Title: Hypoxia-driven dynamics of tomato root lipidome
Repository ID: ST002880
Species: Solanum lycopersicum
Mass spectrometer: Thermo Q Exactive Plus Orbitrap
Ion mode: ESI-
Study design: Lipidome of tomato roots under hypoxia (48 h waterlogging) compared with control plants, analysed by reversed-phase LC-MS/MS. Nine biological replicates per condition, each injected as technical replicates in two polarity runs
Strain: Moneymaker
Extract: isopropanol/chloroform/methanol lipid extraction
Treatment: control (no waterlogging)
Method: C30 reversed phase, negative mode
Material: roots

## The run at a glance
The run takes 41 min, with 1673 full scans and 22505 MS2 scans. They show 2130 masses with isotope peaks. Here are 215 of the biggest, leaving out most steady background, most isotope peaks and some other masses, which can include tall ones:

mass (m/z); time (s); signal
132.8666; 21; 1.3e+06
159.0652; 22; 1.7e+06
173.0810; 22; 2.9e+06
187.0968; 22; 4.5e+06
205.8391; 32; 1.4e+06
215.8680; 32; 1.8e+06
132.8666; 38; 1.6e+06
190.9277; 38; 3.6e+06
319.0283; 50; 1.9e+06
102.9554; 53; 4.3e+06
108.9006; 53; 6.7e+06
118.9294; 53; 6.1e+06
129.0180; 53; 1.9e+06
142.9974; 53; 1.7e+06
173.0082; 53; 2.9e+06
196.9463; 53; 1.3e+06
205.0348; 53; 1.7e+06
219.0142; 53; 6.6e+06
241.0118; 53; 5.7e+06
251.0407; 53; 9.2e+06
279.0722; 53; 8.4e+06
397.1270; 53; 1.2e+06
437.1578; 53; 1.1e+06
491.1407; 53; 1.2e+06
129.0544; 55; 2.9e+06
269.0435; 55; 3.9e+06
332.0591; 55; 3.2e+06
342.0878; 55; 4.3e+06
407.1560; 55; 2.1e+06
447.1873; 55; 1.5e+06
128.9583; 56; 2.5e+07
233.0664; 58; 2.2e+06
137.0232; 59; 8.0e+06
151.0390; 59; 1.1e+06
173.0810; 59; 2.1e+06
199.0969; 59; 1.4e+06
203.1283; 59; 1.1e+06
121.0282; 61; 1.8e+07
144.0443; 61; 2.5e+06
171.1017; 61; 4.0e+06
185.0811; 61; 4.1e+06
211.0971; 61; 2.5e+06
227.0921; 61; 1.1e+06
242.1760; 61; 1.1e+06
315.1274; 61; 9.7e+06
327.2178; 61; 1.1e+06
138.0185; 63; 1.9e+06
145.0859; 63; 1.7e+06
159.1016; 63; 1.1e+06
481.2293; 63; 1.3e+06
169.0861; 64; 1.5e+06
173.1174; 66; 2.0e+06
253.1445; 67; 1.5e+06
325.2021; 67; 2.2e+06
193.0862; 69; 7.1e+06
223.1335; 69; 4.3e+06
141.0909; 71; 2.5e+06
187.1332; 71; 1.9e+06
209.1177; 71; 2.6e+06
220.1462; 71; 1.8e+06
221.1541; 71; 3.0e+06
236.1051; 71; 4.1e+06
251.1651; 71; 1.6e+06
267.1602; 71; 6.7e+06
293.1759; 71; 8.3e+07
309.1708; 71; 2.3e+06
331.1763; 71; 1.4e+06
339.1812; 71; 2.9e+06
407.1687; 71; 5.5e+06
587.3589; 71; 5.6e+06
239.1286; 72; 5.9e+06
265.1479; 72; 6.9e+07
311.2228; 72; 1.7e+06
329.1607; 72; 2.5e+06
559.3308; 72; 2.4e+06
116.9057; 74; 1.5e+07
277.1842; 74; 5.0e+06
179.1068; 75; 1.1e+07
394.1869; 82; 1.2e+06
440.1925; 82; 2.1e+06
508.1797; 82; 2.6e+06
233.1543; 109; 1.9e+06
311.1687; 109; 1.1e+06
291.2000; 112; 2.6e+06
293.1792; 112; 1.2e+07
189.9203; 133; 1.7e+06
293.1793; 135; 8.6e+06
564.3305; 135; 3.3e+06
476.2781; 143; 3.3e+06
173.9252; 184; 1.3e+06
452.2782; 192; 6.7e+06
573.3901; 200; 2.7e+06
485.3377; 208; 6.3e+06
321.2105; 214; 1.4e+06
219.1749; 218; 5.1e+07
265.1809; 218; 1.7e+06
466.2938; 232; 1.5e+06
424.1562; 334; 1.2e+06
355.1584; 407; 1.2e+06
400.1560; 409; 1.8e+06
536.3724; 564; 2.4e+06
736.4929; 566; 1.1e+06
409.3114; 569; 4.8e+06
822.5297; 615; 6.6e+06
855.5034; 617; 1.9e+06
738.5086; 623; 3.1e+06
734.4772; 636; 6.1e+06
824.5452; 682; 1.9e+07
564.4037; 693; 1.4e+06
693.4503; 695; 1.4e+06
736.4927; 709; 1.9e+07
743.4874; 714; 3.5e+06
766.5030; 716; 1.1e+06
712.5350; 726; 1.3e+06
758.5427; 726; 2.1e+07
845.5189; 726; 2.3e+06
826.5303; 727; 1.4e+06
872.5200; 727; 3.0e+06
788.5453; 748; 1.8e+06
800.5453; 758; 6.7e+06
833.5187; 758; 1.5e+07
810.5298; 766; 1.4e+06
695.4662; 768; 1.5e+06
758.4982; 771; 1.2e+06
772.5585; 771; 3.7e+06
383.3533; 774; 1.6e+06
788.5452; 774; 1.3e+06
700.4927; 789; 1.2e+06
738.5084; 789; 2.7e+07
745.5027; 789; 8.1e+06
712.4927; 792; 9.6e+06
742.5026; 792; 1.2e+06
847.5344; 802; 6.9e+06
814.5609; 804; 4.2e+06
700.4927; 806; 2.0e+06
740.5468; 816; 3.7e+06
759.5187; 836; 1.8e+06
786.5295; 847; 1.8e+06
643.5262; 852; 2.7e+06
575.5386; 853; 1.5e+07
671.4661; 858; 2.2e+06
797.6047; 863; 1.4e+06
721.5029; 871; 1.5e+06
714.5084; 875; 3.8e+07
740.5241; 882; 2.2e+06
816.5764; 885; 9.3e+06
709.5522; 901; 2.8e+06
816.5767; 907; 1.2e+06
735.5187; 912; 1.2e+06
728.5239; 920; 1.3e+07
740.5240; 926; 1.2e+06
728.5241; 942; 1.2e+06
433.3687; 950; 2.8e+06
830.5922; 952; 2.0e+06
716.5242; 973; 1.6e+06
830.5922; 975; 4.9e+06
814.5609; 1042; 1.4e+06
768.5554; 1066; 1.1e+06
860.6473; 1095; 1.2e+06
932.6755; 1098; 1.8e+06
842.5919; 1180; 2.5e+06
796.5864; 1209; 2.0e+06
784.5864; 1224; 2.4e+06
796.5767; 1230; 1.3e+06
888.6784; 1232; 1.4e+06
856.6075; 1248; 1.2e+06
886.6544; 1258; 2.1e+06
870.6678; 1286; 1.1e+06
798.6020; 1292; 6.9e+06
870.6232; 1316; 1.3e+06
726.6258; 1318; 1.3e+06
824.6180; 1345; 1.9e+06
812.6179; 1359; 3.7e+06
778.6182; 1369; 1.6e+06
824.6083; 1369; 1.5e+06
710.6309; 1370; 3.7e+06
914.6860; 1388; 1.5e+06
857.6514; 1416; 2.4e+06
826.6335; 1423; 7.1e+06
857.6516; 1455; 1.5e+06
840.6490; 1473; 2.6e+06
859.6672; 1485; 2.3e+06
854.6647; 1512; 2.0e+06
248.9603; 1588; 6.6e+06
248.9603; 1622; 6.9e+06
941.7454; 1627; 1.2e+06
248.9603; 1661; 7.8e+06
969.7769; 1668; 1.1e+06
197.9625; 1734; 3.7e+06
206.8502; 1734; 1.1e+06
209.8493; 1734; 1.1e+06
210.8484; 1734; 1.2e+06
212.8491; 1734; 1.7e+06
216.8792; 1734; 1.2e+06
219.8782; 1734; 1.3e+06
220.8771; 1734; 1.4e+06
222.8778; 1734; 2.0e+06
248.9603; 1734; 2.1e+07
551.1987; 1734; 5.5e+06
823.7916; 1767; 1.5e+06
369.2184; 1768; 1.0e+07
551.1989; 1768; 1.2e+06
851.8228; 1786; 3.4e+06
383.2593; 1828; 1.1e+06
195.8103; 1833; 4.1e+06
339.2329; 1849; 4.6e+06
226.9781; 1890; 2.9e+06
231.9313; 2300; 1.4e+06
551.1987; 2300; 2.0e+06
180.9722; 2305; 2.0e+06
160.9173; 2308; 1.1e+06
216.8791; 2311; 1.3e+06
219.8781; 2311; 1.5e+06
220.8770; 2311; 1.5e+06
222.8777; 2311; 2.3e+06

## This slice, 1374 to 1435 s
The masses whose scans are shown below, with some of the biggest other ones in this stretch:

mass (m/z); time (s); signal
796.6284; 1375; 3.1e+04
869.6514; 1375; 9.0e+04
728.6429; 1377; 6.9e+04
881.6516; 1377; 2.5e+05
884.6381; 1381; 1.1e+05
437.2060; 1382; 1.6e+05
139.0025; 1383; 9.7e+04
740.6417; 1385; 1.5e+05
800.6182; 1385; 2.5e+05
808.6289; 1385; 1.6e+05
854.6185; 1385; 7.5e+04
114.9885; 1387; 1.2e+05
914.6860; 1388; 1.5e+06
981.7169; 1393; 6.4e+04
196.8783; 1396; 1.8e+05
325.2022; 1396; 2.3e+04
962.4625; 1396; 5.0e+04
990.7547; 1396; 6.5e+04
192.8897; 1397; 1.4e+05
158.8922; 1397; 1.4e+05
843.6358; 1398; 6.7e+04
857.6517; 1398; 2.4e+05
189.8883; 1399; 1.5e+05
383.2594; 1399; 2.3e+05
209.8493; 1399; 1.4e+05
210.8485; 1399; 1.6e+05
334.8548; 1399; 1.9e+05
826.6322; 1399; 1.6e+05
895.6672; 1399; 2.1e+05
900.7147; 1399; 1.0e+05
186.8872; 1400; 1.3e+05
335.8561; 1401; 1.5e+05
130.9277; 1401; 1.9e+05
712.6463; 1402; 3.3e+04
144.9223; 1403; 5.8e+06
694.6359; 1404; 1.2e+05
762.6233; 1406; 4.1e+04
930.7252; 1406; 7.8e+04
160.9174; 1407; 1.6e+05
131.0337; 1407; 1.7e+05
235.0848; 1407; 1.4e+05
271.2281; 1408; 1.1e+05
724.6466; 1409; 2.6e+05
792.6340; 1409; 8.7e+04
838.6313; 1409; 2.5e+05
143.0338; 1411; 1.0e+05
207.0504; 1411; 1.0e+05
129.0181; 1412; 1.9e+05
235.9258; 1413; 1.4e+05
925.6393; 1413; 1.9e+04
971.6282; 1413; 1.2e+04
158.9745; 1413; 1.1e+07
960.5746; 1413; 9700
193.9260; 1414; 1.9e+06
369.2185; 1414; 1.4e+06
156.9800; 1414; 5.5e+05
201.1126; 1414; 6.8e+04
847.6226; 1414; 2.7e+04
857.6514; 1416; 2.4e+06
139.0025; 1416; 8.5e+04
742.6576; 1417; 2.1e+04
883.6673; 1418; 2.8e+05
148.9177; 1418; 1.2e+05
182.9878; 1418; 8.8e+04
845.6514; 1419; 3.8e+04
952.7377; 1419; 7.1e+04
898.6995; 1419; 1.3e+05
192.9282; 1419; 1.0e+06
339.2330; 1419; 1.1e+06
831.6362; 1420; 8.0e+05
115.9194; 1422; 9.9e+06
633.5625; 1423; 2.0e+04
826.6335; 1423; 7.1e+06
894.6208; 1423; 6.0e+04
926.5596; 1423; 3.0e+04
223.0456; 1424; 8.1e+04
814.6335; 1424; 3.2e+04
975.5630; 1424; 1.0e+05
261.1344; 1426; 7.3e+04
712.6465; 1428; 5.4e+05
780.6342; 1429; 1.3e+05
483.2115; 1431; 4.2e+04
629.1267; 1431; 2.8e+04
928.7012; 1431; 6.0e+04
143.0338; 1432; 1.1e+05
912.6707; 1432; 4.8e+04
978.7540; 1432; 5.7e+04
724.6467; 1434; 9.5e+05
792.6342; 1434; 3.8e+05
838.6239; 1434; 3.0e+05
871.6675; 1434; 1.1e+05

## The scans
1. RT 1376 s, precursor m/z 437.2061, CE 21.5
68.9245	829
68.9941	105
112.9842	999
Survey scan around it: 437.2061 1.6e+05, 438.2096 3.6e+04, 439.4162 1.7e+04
Tentative composition C23H30N2NaO5-. This ion alone may not settle the call.

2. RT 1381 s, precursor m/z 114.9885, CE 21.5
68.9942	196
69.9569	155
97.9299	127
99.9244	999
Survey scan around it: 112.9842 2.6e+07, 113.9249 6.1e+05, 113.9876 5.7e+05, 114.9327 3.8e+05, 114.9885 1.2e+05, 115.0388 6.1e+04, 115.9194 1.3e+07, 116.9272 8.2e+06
Likely inorganic or metal-containing ion. This scan alone may not settle the call. The spectrum may be mixed.

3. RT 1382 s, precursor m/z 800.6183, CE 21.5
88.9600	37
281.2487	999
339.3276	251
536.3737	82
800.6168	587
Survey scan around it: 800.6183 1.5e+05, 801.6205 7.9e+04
Assigned product ions: 339.3276 C22H43O2-, 281.2487 C18H33O2-. Likely formula C45H88NO8P ([M-H]-, ion C45H87NO8P-). Likely class: Glycerophospholipids.

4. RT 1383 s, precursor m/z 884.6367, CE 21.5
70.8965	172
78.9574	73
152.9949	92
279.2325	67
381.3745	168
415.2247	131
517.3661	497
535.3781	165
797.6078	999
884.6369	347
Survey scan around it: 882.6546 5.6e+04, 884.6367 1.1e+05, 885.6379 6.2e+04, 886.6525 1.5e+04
Peaks explained: 797.6078 C46H86O8P-, 535.3781 C28H56O7P-, 517.3661 C28H54O6P-, 415.2247 C21H36O6P-, 381.3745 C25H49O2-, 152.9949 C3H6O5P-. Likely formula C49H92NO10P ([M-H]-, ion C49H91NO10P-). Likely class: Glycerophospholipids.

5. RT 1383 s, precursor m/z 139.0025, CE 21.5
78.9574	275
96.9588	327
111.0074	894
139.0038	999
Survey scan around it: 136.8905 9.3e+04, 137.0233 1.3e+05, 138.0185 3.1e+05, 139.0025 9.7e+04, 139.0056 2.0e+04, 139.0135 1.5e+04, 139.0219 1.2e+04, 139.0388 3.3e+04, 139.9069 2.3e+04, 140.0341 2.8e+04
Likely formula C6H4O4 ([M-H]-, ion C6H3O4-).

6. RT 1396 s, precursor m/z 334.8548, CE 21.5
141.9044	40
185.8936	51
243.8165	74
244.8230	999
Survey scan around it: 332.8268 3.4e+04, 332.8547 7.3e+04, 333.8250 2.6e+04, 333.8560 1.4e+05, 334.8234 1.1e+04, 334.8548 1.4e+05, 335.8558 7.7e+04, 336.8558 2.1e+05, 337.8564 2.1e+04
Likely inorganic or metal-containing ion.

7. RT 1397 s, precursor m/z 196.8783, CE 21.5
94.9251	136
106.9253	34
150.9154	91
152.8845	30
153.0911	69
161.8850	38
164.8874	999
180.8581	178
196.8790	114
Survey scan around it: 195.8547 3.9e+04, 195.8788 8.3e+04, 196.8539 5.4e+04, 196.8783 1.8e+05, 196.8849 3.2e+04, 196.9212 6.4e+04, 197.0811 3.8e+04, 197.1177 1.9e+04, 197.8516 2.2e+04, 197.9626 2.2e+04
Likely inorganic or metal-containing ion. The spectrum may be mixed.

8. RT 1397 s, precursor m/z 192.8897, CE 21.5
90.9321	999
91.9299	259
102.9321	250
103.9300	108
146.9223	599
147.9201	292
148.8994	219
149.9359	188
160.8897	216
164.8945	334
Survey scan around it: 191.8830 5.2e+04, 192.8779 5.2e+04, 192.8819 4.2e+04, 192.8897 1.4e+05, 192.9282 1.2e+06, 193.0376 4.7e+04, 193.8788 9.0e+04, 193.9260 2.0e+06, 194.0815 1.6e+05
Likely inorganic or metal-containing ion. The spectrum may be mixed.

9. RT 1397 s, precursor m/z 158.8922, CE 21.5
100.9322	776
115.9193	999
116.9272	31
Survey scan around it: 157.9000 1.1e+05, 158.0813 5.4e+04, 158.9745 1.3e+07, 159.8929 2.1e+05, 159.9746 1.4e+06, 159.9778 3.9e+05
Likely inorganic or metal-containing ion. The spectrum may be mixed.

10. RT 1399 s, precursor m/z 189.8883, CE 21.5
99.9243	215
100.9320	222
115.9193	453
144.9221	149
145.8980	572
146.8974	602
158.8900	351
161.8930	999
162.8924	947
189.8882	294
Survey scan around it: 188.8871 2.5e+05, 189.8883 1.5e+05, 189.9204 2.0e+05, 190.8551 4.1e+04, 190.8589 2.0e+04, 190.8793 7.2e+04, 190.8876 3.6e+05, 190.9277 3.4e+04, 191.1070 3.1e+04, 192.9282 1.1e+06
Likely inorganic or metal-containing ion. The spectrum may be mixed.

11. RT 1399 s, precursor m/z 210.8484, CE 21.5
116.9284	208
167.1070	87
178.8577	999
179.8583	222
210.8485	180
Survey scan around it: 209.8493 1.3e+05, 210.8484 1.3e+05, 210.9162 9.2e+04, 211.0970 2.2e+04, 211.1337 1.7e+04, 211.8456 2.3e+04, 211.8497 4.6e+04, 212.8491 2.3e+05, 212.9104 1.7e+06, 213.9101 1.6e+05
Likely inorganic or metal-containing ion. The spectrum may be mixed.

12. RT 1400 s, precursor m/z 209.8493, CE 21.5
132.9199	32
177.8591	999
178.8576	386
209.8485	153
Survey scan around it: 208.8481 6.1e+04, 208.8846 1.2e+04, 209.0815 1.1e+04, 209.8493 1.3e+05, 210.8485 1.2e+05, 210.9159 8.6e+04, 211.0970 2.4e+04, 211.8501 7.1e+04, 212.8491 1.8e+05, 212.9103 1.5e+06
Likely inorganic or metal-containing ion. This scan alone may not settle the call.

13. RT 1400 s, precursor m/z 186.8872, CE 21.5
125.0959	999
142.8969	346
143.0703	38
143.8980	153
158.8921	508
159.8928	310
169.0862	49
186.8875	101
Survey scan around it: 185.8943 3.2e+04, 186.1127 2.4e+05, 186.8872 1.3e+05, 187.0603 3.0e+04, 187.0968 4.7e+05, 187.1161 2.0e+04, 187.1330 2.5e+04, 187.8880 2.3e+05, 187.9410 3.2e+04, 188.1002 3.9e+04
Likely inorganic or metal-containing ion. The spectrum may be mixed.

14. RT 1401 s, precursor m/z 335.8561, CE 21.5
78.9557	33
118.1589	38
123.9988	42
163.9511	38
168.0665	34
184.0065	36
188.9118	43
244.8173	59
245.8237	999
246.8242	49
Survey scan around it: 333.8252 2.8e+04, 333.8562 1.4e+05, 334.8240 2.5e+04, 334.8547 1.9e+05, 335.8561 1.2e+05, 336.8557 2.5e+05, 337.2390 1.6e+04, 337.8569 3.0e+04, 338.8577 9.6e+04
Likely inorganic or metal-containing ion.

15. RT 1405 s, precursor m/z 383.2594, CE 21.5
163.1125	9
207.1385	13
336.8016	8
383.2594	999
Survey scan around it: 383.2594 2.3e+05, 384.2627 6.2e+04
Assigned product ions: 207.1385 C13H19O2-, 163.1125 C11H15O-. Composition C25H35O3-; not identified further.

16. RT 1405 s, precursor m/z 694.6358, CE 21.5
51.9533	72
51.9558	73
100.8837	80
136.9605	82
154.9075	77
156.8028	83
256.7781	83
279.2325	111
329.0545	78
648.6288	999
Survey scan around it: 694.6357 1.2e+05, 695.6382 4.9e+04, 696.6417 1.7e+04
Fragment formulas: 648.6288 C42H82NO3-, 279.2325 C18H31O2-. Composition C43H84NO5-; not identified further. Likely class: Sphingolipids.

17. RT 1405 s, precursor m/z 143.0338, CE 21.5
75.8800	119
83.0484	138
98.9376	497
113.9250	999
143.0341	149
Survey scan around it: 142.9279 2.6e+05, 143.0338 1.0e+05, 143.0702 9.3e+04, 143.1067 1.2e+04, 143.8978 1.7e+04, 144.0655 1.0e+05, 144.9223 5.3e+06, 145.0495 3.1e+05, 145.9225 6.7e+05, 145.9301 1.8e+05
Likely inorganic or metal-containing ion. The spectrum may be mixed.

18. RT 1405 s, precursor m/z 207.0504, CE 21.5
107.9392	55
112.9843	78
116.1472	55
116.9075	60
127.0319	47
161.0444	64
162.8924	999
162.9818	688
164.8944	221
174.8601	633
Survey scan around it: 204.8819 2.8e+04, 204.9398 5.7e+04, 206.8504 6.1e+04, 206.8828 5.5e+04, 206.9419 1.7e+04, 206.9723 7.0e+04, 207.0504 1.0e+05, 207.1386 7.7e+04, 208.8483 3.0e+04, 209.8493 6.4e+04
Likely inorganic or metal-containing ion. The spectrum may be mixed.

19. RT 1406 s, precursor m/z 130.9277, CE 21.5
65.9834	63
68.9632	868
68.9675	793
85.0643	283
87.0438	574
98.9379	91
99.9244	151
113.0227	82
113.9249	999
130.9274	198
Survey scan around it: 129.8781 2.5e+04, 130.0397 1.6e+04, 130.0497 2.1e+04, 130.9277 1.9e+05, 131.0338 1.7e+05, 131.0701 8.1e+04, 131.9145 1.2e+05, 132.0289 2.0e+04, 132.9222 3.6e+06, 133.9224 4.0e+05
Likely inorganic or metal-containing ion. The spectrum may be mixed.

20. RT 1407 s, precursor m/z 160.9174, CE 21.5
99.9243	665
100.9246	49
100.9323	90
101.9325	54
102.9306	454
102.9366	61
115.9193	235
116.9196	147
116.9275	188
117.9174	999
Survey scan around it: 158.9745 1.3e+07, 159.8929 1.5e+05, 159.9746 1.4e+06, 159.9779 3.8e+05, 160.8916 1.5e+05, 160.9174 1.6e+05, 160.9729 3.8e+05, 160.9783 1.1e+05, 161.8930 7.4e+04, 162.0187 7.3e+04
Likely inorganic or metal-containing ion. The spectrum may be mixed.

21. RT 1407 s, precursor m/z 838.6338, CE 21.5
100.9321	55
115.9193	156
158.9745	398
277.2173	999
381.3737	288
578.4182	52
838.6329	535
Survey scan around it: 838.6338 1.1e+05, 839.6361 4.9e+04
Assigned ions: 578.4182 C30H61NO7P-, 381.3737 C25H49O2-, 277.2173 C18H29O2-. [M-H]- of PE 18:3_25:0, C48H90NO8P (rule-based lipid annotation). Chain lengths come from the fragments; sn-positions and double-bond positions are open.

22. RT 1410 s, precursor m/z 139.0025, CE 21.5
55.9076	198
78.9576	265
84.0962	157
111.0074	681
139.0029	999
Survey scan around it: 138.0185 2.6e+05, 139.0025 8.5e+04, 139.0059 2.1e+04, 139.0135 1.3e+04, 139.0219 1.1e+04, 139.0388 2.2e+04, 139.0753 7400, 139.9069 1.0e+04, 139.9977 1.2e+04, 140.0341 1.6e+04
Likely inorganic or metal-containing ion. This scan alone may not settle the call.

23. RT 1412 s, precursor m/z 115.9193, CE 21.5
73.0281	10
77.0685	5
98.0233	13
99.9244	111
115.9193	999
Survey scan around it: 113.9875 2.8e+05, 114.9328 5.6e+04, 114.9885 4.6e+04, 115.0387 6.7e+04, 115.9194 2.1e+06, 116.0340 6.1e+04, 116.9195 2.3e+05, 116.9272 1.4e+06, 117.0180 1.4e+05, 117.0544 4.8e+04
Likely inorganic or metal-containing ion.

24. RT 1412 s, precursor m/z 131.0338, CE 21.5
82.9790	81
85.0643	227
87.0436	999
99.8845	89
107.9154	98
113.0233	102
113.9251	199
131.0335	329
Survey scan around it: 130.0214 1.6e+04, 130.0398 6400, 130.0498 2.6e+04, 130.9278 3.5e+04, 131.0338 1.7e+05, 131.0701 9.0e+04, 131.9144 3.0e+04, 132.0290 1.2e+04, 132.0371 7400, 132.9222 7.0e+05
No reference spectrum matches. No formula scored well. Losses from the precursor: H2O to 113.0233, CO2 to 87.0436.

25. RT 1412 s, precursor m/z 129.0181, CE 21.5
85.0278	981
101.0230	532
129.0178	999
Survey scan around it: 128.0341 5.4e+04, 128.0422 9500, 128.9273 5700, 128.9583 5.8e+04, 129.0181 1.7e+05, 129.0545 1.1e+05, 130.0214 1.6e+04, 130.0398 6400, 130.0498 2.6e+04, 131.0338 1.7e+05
Likely formula C5H6O4 ([M-H]-, ion C5H5O4-). The spectrum may be mixed.

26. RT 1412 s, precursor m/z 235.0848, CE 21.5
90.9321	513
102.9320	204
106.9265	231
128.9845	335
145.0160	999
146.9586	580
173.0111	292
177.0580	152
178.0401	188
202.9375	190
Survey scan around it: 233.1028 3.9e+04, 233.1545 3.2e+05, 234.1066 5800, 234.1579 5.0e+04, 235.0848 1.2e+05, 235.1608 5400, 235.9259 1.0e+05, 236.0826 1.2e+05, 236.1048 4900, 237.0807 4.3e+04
Likely inorganic or metal-containing ion. This scan alone may not settle the call.

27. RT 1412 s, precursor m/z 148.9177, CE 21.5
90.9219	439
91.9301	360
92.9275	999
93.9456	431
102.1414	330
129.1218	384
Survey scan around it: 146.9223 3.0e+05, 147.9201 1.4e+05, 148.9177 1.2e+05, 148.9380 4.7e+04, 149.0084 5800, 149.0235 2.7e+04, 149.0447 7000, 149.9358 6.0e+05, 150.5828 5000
Likely inorganic or metal-containing ion.

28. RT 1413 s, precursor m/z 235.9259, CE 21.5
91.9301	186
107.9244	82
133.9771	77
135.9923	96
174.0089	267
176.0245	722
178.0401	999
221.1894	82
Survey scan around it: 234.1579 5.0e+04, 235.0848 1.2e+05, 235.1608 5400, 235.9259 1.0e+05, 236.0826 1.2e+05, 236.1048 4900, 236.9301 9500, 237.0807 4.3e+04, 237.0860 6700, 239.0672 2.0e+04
Likely inorganic or metal-containing ion. This scan alone may not settle the call. The spectrum may be mixed.

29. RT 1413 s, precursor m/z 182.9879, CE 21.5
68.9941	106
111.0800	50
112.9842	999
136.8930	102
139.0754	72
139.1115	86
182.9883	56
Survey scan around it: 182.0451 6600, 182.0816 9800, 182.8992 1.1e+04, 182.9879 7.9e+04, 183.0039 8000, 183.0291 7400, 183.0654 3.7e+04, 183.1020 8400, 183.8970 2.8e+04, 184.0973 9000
Likely inorganic or metal-containing ion.

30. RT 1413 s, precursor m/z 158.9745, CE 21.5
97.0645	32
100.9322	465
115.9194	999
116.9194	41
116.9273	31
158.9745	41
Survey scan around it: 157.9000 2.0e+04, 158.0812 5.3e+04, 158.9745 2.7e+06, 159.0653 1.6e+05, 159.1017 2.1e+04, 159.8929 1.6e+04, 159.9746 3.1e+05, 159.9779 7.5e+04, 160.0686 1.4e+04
Likely inorganic or metal-containing ion.

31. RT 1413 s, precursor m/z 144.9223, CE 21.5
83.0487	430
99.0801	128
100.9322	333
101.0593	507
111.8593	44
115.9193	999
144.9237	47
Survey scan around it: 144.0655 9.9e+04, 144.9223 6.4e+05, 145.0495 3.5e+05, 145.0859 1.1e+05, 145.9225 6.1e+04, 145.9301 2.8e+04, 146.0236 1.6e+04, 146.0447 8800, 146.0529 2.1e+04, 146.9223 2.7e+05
Likely inorganic or metal-containing ion.

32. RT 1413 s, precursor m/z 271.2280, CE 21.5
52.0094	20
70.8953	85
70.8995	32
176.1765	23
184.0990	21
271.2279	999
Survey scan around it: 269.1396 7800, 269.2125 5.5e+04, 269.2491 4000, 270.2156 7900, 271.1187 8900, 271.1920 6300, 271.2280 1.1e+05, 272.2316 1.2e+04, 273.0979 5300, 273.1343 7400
Tentative composition C16H31O3-.

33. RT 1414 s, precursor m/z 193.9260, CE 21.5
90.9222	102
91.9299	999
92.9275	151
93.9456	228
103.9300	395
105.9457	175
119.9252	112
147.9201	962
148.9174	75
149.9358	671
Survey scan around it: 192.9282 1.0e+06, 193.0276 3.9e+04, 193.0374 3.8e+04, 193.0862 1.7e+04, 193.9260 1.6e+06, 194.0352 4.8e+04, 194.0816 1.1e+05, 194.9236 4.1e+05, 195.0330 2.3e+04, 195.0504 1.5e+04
Likely inorganic or metal-containing ion.

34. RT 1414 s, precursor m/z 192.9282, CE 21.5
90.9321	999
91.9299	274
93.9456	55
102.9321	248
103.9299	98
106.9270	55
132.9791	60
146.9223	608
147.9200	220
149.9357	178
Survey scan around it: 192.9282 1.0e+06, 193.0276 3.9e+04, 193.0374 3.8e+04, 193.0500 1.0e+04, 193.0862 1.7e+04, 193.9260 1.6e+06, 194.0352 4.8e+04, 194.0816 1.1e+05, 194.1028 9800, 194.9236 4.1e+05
Likely inorganic or metal-containing ion.

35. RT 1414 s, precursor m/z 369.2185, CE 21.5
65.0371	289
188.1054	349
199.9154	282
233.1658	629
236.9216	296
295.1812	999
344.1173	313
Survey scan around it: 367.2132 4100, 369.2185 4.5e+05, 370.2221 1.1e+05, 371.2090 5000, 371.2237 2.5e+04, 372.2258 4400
Tentative composition C22H29N2O3-. This scan alone may not settle the call.

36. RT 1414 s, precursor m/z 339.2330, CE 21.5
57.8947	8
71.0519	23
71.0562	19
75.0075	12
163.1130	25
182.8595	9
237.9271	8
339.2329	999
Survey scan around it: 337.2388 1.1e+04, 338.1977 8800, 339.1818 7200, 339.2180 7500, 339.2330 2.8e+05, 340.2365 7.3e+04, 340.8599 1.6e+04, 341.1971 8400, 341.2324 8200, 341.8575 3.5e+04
Composition C23H31O2-; not identified further. This scan alone may not settle the call.

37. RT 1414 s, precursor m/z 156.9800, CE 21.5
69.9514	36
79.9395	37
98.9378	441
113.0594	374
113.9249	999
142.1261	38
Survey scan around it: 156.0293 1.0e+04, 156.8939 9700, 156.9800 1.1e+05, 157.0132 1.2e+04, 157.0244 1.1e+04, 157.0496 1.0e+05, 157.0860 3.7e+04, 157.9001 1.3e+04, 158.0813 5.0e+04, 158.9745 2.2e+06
Likely inorganic or metal-containing ion. The spectrum may be mixed.

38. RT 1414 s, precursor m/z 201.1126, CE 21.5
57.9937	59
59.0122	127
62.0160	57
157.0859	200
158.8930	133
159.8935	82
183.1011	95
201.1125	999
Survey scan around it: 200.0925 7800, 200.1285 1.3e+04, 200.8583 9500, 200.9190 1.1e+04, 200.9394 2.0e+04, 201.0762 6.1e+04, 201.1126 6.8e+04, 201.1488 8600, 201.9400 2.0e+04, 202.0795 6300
Tentative composition C10H17O4-. The spectrum may be mixed.

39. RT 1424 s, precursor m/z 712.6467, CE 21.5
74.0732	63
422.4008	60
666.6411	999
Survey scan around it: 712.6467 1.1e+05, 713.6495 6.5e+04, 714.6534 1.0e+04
Fragment formulas: 666.6411 C42H84NO4-, 422.4008 C27H52NO2-. Composition C43H86NO6-; not identified further. Likely class: Sphingolipids.

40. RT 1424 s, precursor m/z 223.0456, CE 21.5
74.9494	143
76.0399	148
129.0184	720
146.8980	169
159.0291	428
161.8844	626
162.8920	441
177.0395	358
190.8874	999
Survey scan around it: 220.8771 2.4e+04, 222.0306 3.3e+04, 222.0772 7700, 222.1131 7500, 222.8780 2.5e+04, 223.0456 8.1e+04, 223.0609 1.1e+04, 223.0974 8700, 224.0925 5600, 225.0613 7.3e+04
Likely inorganic or metal-containing ion.

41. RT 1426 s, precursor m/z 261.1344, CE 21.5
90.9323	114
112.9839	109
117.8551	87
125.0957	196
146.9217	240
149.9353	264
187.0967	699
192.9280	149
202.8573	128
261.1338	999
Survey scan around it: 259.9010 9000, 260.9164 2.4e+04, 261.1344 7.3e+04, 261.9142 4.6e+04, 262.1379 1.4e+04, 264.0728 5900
Tentative composition C12H21O6-.

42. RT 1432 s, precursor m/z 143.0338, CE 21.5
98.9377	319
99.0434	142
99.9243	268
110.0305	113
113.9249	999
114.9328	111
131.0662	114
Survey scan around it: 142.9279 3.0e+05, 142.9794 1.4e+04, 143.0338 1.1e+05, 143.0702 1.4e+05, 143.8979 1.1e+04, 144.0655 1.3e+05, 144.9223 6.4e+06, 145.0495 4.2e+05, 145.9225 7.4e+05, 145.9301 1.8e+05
Likely inorganic or metal-containing ion. The spectrum may be mixed.

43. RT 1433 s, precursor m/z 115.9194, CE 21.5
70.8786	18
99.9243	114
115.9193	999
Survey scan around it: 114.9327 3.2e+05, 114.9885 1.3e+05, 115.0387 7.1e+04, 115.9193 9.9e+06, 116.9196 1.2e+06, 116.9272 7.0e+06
Likely inorganic or metal-containing ion. This scan alone may not settle the call.

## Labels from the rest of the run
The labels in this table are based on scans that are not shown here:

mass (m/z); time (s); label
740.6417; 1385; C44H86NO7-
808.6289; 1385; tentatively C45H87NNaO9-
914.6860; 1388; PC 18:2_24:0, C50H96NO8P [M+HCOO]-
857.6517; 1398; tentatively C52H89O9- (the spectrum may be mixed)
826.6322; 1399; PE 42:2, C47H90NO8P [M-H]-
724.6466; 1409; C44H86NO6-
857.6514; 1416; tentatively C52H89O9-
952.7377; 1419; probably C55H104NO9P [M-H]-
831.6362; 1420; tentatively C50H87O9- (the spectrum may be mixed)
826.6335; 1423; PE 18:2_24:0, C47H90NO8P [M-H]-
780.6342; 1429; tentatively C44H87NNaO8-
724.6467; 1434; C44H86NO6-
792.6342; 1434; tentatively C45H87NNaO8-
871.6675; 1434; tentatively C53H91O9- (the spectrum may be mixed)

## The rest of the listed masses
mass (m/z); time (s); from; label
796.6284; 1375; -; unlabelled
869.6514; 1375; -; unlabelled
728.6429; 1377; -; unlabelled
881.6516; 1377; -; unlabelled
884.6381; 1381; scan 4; probably C49H92NO10P [M-H]-
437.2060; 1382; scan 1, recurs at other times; tentatively C23H30N2NaO5- (perhaps background, or a peak's tail)
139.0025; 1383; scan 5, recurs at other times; probably C6H4O4 [M-H]- (perhaps background, or a peak's tail)
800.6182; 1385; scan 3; probably C45H88NO8P [M-H]-
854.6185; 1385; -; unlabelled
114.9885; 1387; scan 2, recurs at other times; probably an inorganic or metal-containing ion (perhaps background, or a peak's tail)
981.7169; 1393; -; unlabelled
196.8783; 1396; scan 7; probably an inorganic or metal-containing ion
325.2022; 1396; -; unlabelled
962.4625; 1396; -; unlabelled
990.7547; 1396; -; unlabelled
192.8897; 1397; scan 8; probably an inorganic or metal-containing ion
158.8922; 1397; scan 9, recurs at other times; probably an inorganic or metal-containing ion (perhaps background, or a peak's tail)
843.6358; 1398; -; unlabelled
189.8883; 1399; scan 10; probably an inorganic or metal-containing ion
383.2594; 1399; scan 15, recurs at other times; C25H35O3- (perhaps background, or a peak's tail)
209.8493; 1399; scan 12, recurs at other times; probably an inorganic or metal-containing ion (perhaps background, or a peak's tail)
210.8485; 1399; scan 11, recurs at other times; probably an inorganic or metal-containing ion (perhaps background, or a peak's tail)
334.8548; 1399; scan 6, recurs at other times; probably an inorganic or metal-containing ion (perhaps background, or a peak's tail)
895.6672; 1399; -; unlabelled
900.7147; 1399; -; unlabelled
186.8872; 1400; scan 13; probably an inorganic or metal-containing ion
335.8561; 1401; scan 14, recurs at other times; probably an inorganic or metal-containing ion (perhaps background, or a peak's tail)
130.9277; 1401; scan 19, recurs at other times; probably an inorganic or metal-containing ion (perhaps background, or a peak's tail)
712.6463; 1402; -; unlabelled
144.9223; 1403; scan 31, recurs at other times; probably an inorganic or metal-containing ion (perhaps background, or a peak's tail)
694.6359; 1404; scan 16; C43H84NO5-
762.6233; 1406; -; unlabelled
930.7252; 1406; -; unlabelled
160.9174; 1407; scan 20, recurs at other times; probably an inorganic or metal-containing ion (perhaps background, or a peak's tail)
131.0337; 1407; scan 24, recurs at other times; unlabelled (perhaps background, or a peak's tail)
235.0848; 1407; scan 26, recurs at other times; probably an inorganic or metal-containing ion (perhaps background, or a peak's tail)
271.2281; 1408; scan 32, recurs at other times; tentatively C16H31O3- (perhaps background, or a peak's tail)
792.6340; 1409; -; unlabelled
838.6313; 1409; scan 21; PE 18:3_25:0, C48H90NO8P [M-H]-
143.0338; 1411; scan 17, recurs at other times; probably an inorganic or metal-containing ion (perhaps background, or a peak's tail)
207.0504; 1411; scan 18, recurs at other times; probably an inorganic or metal-containing ion (perhaps background, or a peak's tail)
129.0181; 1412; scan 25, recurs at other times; probably C5H6O4 [M-H]- (the spectrum may be mixed) (perhaps background, or a peak's tail)
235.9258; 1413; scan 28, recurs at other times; probably an inorganic or metal-containing ion (perhaps background, or a peak's tail)
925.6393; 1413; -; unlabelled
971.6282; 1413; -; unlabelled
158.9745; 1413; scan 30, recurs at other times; probably an inorganic or metal-containing ion (perhaps background, or a peak's tail)
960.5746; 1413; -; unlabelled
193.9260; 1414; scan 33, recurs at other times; probably an inorganic or metal-containing ion (perhaps background, or a peak's tail)
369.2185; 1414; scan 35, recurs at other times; tentatively C22H29N2O3- (perhaps background, or a peak's tail)
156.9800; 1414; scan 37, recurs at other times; probably an inorganic or metal-containing ion (perhaps background, or a peak's tail)
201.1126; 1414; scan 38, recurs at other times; tentatively C10H17O4- (the spectrum may be mixed) (perhaps background, or a peak's tail)
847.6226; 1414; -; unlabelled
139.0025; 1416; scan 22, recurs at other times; probably an inorganic or metal-containing ion (perhaps background, or a peak's tail)
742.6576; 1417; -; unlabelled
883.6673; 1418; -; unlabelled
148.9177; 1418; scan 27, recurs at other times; probably an inorganic or metal-containing ion (perhaps background, or a peak's tail)
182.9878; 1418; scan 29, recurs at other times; probably an inorganic or metal-containing ion (perhaps background, or a peak's tail)
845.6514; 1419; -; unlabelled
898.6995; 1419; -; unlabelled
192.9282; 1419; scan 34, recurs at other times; probably an inorganic or metal-containing ion (perhaps background, or a peak's tail)
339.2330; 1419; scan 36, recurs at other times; probably C23H31O2- (perhaps background, or a peak's tail)
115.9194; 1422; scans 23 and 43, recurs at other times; probably an inorganic or metal-containing ion (perhaps background, or a peak's tail)
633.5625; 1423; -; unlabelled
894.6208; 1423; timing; probably [M-H+HCOONa]- of the molecule that gives 826.6335 (PE 18:2_24:0)
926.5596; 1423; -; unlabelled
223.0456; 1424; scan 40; probably an inorganic or metal-containing ion
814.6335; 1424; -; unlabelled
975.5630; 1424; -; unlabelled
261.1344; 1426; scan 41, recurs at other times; tentatively C12H21O6- (perhaps background, or a peak's tail)
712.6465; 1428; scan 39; C43H86NO6-
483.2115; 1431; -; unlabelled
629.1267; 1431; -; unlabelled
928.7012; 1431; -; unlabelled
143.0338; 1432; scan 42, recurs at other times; probably an inorganic or metal-containing ion (perhaps background, or a peak's tail)
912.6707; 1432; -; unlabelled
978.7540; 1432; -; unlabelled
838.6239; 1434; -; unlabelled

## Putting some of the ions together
- At 1423 s, 2 masses probably come from one molecule, PE 18:2_24:0 (C47H90NO8P): 826.6335 [M-H]- and 894.6208 [M-H+HCOONa]-.